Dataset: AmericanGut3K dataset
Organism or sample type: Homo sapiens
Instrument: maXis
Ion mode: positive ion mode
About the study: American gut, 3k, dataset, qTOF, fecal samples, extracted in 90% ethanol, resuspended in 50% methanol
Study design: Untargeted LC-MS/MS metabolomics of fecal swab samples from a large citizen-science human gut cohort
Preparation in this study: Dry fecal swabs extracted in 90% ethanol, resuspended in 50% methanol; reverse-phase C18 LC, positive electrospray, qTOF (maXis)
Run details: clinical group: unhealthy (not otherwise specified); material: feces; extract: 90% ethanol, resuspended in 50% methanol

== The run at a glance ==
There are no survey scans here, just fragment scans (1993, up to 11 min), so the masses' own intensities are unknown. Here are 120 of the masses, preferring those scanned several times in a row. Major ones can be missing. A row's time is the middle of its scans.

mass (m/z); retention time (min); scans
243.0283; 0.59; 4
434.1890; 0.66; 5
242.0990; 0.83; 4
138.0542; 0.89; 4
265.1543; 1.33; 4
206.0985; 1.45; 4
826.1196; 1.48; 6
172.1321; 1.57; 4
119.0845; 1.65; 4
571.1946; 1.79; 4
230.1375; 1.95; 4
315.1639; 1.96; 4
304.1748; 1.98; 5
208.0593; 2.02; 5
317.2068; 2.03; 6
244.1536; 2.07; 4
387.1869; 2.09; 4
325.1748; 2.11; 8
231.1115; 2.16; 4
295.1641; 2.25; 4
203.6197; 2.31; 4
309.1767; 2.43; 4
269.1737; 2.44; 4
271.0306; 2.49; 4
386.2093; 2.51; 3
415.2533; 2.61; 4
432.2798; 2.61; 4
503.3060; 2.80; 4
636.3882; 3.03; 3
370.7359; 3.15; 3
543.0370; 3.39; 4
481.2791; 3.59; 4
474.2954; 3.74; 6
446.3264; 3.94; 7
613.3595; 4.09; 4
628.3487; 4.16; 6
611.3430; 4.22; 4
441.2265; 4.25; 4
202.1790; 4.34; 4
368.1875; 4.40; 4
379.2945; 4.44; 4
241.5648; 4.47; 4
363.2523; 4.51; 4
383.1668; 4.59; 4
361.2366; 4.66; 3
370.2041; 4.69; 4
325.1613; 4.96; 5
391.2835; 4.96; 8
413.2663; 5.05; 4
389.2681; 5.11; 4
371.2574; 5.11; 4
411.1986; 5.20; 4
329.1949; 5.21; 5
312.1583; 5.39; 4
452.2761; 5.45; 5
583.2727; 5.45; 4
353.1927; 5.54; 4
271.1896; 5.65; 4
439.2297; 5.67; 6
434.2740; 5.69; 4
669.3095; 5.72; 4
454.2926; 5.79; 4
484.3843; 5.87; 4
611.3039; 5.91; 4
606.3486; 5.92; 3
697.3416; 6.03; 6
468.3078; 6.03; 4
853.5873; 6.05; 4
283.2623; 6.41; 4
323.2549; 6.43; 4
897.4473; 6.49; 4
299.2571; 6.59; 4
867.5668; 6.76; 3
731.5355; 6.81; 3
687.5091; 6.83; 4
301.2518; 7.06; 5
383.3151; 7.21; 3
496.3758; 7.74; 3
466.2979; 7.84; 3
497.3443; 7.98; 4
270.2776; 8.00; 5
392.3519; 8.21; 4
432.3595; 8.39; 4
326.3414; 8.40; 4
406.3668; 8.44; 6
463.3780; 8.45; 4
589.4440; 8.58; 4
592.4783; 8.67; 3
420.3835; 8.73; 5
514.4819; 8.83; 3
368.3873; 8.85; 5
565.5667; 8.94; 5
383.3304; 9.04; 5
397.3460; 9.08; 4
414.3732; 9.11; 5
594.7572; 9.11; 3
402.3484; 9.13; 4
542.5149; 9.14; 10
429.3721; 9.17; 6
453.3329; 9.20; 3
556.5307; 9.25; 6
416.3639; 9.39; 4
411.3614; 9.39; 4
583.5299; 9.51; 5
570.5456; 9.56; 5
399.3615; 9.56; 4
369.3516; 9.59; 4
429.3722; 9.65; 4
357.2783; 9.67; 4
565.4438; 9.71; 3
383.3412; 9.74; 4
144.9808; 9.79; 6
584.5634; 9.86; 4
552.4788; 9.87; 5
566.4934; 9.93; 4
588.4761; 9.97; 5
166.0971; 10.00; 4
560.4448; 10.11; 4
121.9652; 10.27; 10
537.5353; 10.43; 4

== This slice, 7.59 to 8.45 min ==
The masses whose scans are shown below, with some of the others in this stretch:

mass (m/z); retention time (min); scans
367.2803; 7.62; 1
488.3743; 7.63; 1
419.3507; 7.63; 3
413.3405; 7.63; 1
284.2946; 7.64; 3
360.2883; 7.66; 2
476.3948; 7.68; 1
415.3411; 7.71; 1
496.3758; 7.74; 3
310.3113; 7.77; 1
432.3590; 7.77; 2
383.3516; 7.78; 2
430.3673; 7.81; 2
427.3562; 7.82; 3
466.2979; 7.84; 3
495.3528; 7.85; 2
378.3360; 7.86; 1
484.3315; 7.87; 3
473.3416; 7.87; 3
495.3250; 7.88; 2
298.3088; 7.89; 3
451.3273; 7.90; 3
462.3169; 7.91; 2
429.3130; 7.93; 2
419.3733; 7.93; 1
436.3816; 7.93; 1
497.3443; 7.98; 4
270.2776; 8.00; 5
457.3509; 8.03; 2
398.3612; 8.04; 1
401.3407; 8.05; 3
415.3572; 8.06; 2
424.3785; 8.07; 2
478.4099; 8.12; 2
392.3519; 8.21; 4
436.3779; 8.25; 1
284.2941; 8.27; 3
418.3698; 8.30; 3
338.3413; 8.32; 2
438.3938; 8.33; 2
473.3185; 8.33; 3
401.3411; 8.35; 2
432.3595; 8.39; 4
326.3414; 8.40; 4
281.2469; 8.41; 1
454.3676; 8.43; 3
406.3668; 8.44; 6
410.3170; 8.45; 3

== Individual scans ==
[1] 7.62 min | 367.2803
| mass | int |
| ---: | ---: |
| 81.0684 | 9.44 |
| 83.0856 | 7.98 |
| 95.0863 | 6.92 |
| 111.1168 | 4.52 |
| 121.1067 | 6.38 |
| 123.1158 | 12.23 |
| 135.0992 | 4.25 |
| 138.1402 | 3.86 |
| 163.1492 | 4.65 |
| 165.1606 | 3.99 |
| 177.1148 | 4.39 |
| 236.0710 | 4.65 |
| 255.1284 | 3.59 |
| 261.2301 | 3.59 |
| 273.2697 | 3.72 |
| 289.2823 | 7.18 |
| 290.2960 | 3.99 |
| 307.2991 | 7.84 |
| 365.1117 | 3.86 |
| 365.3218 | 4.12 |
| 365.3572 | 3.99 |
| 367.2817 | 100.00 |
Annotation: Tentative composition C20H40NaO4+. This scan alone may not settle the call.

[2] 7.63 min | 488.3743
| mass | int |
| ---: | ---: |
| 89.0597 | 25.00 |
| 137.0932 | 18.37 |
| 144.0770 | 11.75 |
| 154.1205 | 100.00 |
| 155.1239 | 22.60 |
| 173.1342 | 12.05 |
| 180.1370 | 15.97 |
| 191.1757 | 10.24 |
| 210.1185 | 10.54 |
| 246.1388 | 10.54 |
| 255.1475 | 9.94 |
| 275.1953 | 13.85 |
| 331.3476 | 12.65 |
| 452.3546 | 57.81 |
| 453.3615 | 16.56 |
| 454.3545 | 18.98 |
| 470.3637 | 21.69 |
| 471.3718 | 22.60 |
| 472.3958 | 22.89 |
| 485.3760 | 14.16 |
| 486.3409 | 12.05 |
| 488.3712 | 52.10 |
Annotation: Tentative composition C30H50NO4+.

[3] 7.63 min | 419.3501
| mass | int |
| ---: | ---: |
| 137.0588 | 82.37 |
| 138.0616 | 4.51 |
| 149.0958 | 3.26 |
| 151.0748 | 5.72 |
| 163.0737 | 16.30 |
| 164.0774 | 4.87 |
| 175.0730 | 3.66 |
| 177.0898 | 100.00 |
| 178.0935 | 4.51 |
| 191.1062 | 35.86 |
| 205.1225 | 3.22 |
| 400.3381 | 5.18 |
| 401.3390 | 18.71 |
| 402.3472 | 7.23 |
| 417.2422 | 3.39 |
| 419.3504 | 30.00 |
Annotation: Ion formula C27H47O3+; adduct and structure open. Estimated probability 1.00. Likely class: Prenol lipids.
Assigned peaks:
- m/z 137.0588 C8H9O2+
- m/z 151.0748 C9H11O2+
- m/z 163.0737 C10H11O2+
- m/z 177.0898 C11H13O2+
- m/z 191.1062 C12H15O2+
- m/z 401.3390 C27H45O2+ (loss of H2O)
- m/z 419.3504 precursor

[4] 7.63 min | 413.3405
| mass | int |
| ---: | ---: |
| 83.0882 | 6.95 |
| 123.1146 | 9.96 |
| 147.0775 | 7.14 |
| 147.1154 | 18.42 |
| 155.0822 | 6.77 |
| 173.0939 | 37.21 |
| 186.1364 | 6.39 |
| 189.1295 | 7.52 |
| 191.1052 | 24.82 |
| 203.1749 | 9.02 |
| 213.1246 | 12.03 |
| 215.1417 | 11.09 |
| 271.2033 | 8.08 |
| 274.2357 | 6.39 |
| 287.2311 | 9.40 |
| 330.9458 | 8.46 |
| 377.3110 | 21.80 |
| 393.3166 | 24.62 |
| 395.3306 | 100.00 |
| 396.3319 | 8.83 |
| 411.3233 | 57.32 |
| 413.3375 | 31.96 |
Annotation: Ion formula C28H45O2+; adduct and structure open. Estimated probability 0.99. Likely class: Steroids and steroid derivatives.
Assigned peaks:
- m/z 147.1154 C11H15+
- m/z 173.0939 C12H13O+
- m/z 191.1052 C12H15O2+
- m/z 213.1246 C15H17O+
- m/z 215.1417 C15H19O+
- m/z 271.2033 C19H27O+
- m/z 395.3306 C28H43O+ (loss of H2O)
- m/z 413.3375 precursor

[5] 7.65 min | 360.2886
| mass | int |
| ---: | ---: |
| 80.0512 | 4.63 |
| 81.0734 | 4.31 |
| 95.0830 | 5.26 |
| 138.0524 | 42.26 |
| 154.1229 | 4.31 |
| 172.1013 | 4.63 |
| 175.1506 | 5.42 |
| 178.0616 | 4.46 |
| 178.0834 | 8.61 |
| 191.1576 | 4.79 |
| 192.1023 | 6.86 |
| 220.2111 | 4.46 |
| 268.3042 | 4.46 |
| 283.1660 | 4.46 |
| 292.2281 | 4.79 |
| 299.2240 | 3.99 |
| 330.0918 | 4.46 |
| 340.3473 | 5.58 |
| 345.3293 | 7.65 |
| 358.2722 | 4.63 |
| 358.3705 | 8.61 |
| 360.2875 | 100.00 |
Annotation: Tentative composition C23H38NO2+. This scan alone may not settle the call.

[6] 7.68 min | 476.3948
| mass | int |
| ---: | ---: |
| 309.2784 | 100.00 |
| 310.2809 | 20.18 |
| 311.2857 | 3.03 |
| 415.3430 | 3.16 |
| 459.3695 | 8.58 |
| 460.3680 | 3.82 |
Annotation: Tentative composition C26H54NO6+. This scan alone may not settle the call. Some main peaks are unassigned, so the spectrum may be mixed.

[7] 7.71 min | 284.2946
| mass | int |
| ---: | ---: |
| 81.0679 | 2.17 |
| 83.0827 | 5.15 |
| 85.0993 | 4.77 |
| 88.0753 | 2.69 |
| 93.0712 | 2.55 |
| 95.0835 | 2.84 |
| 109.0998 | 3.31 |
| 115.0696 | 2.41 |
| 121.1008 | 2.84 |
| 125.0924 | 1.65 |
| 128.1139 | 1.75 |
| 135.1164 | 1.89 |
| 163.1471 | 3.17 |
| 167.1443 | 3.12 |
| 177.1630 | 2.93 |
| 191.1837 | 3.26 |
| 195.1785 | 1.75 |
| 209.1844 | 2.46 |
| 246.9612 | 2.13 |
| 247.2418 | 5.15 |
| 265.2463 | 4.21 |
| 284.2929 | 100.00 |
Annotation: Tentative composition C18H38NO+.

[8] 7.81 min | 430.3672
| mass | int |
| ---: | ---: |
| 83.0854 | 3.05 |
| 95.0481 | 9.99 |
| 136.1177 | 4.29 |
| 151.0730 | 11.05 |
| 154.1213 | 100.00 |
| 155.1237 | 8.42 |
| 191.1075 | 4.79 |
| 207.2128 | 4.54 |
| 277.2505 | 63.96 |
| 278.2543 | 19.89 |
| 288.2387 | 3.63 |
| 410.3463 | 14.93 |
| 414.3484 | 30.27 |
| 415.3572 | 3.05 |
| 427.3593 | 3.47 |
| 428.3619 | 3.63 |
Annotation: Ranked ion formulas (unconfirmed): C28H48NO2+, score 0.96. Top candidate: [M+H]+ of C28H47NO2. Under C28H48NO2+: assigned ions: 277.2505 C19H33O+, 154.1213 C9H16NO+, 95.0481 C6H7O+. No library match.

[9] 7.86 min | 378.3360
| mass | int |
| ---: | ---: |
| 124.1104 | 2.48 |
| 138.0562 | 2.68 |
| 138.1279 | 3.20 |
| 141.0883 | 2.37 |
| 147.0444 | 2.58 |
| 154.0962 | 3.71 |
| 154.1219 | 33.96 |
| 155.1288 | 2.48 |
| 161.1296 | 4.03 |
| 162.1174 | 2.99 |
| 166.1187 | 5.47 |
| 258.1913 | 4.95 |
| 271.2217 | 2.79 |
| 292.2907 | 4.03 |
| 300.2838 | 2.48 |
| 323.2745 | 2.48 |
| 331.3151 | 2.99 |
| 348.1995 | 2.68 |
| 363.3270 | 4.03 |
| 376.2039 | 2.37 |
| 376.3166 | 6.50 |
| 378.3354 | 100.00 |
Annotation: Tentative composition C24H44NO2+. Estimated probability 0.87.
Assigned peaks:
- m/z 124.1104 C8H14N+
- m/z 138.1279 C9H16N+
- m/z 154.1219 C9H16NO+
- m/z 378.3354 precursor

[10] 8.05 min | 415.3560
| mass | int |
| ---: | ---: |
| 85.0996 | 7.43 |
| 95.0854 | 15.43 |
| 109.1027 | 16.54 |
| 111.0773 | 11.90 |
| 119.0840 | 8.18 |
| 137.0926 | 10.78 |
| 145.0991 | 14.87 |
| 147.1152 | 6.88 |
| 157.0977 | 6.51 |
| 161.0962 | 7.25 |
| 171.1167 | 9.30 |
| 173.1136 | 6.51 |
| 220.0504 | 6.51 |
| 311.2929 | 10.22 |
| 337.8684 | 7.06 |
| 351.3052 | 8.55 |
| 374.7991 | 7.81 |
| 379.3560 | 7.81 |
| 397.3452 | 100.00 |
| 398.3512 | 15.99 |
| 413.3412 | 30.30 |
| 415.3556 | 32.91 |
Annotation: Ion formula C28H47O2+; adduct and structure open. Estimated probability 0.98.
Assigned peaks:
- m/z 85.0996 C6H13+
- m/z 95.0854 C7H11+
- m/z 119.0840 C9H11+
- m/z 145.0991 C11H13+
- m/z 147.1152 C11H15+
- m/z 161.0962 C11H13O+
- m/z 171.1167 C13H15+
- m/z 311.2929 C20H39O2+
- m/z 397.3452 C28H45O+ (loss of H2O)
- m/z 415.3556 precursor

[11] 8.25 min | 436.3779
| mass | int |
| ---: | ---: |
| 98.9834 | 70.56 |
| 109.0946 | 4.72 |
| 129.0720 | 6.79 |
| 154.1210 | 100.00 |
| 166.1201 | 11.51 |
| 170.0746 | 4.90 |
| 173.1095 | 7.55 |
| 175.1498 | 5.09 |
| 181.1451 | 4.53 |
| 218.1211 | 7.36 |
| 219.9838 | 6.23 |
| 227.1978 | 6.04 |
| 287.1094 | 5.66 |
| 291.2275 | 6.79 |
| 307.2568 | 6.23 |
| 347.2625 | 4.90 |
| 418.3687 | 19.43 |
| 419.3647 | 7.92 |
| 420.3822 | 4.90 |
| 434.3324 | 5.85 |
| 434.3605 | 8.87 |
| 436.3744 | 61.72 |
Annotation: Ion formula C27H50NO3+; adduct and structure open.

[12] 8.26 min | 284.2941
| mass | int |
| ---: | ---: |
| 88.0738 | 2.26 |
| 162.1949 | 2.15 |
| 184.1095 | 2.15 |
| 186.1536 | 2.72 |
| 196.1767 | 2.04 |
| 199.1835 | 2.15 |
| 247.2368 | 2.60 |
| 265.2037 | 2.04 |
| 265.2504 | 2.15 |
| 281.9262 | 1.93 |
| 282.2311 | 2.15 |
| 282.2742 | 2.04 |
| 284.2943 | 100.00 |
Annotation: Ion formula C18H38NO+; adduct and structure open. May be an in-source fragment.

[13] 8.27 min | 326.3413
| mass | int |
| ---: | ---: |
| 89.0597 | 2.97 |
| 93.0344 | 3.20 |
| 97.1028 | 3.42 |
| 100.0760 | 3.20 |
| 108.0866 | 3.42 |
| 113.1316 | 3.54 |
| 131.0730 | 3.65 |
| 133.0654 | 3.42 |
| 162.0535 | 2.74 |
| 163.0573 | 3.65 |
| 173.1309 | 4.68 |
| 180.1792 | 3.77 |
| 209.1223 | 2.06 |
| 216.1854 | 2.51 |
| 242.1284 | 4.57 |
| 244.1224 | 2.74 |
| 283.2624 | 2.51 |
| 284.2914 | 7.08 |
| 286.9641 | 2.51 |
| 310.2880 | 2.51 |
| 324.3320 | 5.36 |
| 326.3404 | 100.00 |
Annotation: Tentative composition C21H44NO+.

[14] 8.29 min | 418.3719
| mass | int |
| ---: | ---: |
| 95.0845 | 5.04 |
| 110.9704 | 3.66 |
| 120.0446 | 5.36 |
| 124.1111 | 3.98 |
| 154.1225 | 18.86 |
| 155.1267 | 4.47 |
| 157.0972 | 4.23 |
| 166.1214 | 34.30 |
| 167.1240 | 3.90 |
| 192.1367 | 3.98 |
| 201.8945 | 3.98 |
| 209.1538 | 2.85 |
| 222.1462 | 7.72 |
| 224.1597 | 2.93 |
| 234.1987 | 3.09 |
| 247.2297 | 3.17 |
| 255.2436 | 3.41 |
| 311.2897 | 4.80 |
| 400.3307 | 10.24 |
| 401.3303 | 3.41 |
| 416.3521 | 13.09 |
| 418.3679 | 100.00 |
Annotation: Low-mass fragments fit 154.1225 C9H16NO+, 124.1111 C8H14N+, 95.0845 C7H11+. Formula: undetermined. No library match.

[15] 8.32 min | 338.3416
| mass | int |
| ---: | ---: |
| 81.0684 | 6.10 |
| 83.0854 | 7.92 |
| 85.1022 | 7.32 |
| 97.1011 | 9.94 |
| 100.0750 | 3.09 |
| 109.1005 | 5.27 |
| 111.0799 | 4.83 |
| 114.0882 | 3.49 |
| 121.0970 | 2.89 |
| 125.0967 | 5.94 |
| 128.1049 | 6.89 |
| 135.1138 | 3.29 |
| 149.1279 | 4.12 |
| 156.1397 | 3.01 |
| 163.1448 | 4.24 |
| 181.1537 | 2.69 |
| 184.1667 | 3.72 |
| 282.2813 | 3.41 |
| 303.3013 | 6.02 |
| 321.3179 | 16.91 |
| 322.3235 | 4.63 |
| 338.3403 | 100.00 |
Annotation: Ion formula C22H44NO+; adduct and structure open. This scan alone may not settle the call.

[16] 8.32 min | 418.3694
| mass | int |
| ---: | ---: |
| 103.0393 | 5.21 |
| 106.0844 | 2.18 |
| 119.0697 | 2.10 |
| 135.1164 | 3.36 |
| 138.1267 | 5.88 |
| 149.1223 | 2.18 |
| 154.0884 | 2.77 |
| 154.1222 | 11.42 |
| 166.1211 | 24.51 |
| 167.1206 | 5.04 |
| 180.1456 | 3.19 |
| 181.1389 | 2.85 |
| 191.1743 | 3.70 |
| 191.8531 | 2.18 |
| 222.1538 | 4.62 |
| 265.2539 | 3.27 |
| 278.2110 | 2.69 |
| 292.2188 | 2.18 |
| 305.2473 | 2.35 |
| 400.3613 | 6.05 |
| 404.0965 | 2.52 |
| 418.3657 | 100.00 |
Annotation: Ranked ion formulas (unconfirmed): C27H48NO2+, score 0.74. Top candidate: [M+H]+ of C27H47NO2. Under C27H48NO2+: assigned ions: 305.2473 C20H33O2+, 278.2110 C17H28NO2+, 166.1211 C10H16NO+, 154.1222 C9H16NO+, 138.1267 C9H16N+, 135.1164 C10H15+. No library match.

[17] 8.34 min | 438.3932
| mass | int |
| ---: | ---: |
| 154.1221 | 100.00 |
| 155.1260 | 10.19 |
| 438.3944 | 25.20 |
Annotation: C27H52NO3+; most likely C27H51NO3 as [M+H]+. No structure assigned. Estimated probability 1.00. Likely class: Carboxylic acids and derivatives.
Ranked candidates for C27H51NO3 [M+H]+:
- CCCCCCCCCCCCCCCCCC(=O)NCC1(CC(=O)O)CCCCC1 (in silico), p=23%
- other, p=77%
Assigned peaks:
- m/z 154.1221 C9H16NO+
- m/z 438.3944 precursor

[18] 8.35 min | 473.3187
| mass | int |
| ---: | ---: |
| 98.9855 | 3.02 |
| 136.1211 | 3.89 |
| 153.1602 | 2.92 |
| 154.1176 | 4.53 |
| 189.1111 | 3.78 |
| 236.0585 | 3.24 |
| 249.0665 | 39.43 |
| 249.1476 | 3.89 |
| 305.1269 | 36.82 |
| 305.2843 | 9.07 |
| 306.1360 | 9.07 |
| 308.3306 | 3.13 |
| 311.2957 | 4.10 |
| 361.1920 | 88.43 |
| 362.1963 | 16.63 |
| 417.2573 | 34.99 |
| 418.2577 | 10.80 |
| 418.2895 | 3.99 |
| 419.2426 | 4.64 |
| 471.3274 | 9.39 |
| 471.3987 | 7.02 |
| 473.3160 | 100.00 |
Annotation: C29H46O3P+; most likely C29H45O3P as [M+H]+. No structure assigned. Estimated probability 0.90. Likely class: Benzene and substituted derivatives.
Ranked candidates for C29H45O3P [M+H]+:
- CC(C)(C)c1ccc(OP(C)(=O)Oc2ccc(C(C)(C)C)cc2C(C)(C)C)c(C(C)(C)C)c1, p=25%
- bis(2,4-ditert-butylphenyl) methyl phosphite, COP(Oc1ccc(C(C)(C)C)cc1C(C)(C)C)Oc1ccc(C(C)(C)C)cc1C(C)(C)C, p=14%
- Cc1cc(C(C)(C)C)c(OP(O)Oc2ccc(C(C)(C)C)cc2C(C)(C)C)c(C(C)(C)C)c1, p=11%
- other, p=50%
Assigned peaks:
- m/z 305.1269 C17H22O3P+
- m/z 306.1360 C17H23O3P+•
- m/z 361.1920 C21H30O3P+
- m/z 418.2577 C25H39O3P+•
- m/z 473.3160 precursor

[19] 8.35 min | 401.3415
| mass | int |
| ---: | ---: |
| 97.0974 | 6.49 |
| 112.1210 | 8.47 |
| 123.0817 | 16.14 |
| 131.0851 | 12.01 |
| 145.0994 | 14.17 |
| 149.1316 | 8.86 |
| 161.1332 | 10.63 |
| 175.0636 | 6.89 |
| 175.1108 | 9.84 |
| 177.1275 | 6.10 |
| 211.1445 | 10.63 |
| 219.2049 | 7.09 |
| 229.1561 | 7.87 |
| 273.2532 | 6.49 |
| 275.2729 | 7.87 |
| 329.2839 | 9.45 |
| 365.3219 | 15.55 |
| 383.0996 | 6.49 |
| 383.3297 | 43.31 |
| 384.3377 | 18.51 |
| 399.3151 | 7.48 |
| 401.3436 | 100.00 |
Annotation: Mass differences fit H2O to 383.3297. Low-mass fragments fit 149.1316 C11H17+, 131.0851 C10H11+. Formula: undetermined. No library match.

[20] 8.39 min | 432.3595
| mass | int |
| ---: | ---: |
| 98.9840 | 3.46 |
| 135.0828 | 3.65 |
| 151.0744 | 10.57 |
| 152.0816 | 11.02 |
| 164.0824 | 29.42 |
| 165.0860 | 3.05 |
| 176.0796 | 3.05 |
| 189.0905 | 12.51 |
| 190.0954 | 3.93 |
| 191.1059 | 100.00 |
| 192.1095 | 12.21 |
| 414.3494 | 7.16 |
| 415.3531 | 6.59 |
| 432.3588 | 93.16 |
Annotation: Ranked ion formulas (unconfirmed): C24H51NO3P+, score 0.26. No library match.

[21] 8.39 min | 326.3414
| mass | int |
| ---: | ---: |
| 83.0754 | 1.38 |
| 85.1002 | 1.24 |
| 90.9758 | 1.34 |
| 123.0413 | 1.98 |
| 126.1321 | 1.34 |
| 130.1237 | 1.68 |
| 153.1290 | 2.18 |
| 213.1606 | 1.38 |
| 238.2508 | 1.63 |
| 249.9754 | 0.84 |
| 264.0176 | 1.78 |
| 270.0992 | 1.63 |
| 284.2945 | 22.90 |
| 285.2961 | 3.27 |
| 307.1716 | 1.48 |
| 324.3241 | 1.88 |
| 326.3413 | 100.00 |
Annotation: Tentative composition C21H44NO+. Estimated probability 0.87.
Ranked candidates for C21H43NO [M+H]+:
- N-propan-2-yloctadecanamide, CCCCCCCCCCCCCCCCCC(=O)NC(C)C, p=14%
- 16-methyl-N-propan-2-ylheptadecanamide, CC(C)CCCCCCCCCCCCCCC(=O)NC(C)C, p=10%
- other, p=76%
Assigned peaks:
- m/z 85.1002 C6H13+
- m/z 238.2508 C16H32N+ (loss of C5H12O)
- m/z 284.2945 C18H38NO+ (loss of C3H6)
- m/z 326.3413 precursor

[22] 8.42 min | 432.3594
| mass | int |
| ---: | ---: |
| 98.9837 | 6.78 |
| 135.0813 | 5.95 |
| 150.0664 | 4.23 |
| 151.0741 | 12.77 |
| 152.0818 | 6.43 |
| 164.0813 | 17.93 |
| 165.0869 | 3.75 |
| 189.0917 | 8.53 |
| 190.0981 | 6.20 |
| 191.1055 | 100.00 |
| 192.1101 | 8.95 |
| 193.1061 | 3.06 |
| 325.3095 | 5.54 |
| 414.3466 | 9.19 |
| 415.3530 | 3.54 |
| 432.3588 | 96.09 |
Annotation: Ranked ion formulas (unconfirmed): C24H51NO3P+, score 0.19. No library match.

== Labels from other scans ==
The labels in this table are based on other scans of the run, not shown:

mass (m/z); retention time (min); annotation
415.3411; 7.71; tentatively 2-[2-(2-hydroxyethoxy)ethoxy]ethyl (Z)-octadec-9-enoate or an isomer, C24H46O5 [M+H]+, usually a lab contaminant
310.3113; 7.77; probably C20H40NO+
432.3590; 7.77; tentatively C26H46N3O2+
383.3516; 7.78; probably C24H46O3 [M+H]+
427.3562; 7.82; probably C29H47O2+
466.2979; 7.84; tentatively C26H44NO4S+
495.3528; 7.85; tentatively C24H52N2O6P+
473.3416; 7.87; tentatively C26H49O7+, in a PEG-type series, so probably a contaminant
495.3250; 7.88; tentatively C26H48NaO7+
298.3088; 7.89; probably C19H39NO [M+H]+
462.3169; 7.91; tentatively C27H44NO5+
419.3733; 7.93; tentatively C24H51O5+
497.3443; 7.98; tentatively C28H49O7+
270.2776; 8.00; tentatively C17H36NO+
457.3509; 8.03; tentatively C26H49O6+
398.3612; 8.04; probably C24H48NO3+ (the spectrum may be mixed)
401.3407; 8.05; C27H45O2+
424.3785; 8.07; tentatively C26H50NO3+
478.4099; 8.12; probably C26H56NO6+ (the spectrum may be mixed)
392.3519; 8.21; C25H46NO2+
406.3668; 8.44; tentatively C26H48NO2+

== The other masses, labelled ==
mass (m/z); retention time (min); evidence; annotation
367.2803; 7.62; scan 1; tentatively C20H40NaO4+
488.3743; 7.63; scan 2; tentatively C30H50NO4+
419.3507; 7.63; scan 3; C27H47O3+
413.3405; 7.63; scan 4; C28H45O2+
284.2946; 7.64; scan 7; tentatively C18H38NO+
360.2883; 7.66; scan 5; tentatively C23H38NO2+
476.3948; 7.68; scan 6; tentatively C26H54NO6+ (the spectrum may be mixed)
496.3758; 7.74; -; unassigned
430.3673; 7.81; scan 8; unassigned
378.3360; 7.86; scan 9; tentatively C24H44NO2+
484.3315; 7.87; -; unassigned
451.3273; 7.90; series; probably an ethoxylated polymer, in a series 44.026 Da apart in neutral mass
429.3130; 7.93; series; probably an ethoxylated polymer, in a series 44.026 Da apart in neutral mass
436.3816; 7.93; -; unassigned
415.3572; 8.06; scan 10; C28H47O2+
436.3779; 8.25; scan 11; probably C27H50NO3+
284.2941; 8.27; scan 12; probably C18H38NO+
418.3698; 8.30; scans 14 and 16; unassigned
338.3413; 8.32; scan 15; probably C22H44NO+
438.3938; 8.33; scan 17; probably C27H51NO3 [M+H]+
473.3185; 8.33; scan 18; probably C29H45O3P [M+H]+
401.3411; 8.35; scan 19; unassigned
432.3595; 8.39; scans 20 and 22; unassigned
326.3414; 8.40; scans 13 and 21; tentatively C21H44NO+
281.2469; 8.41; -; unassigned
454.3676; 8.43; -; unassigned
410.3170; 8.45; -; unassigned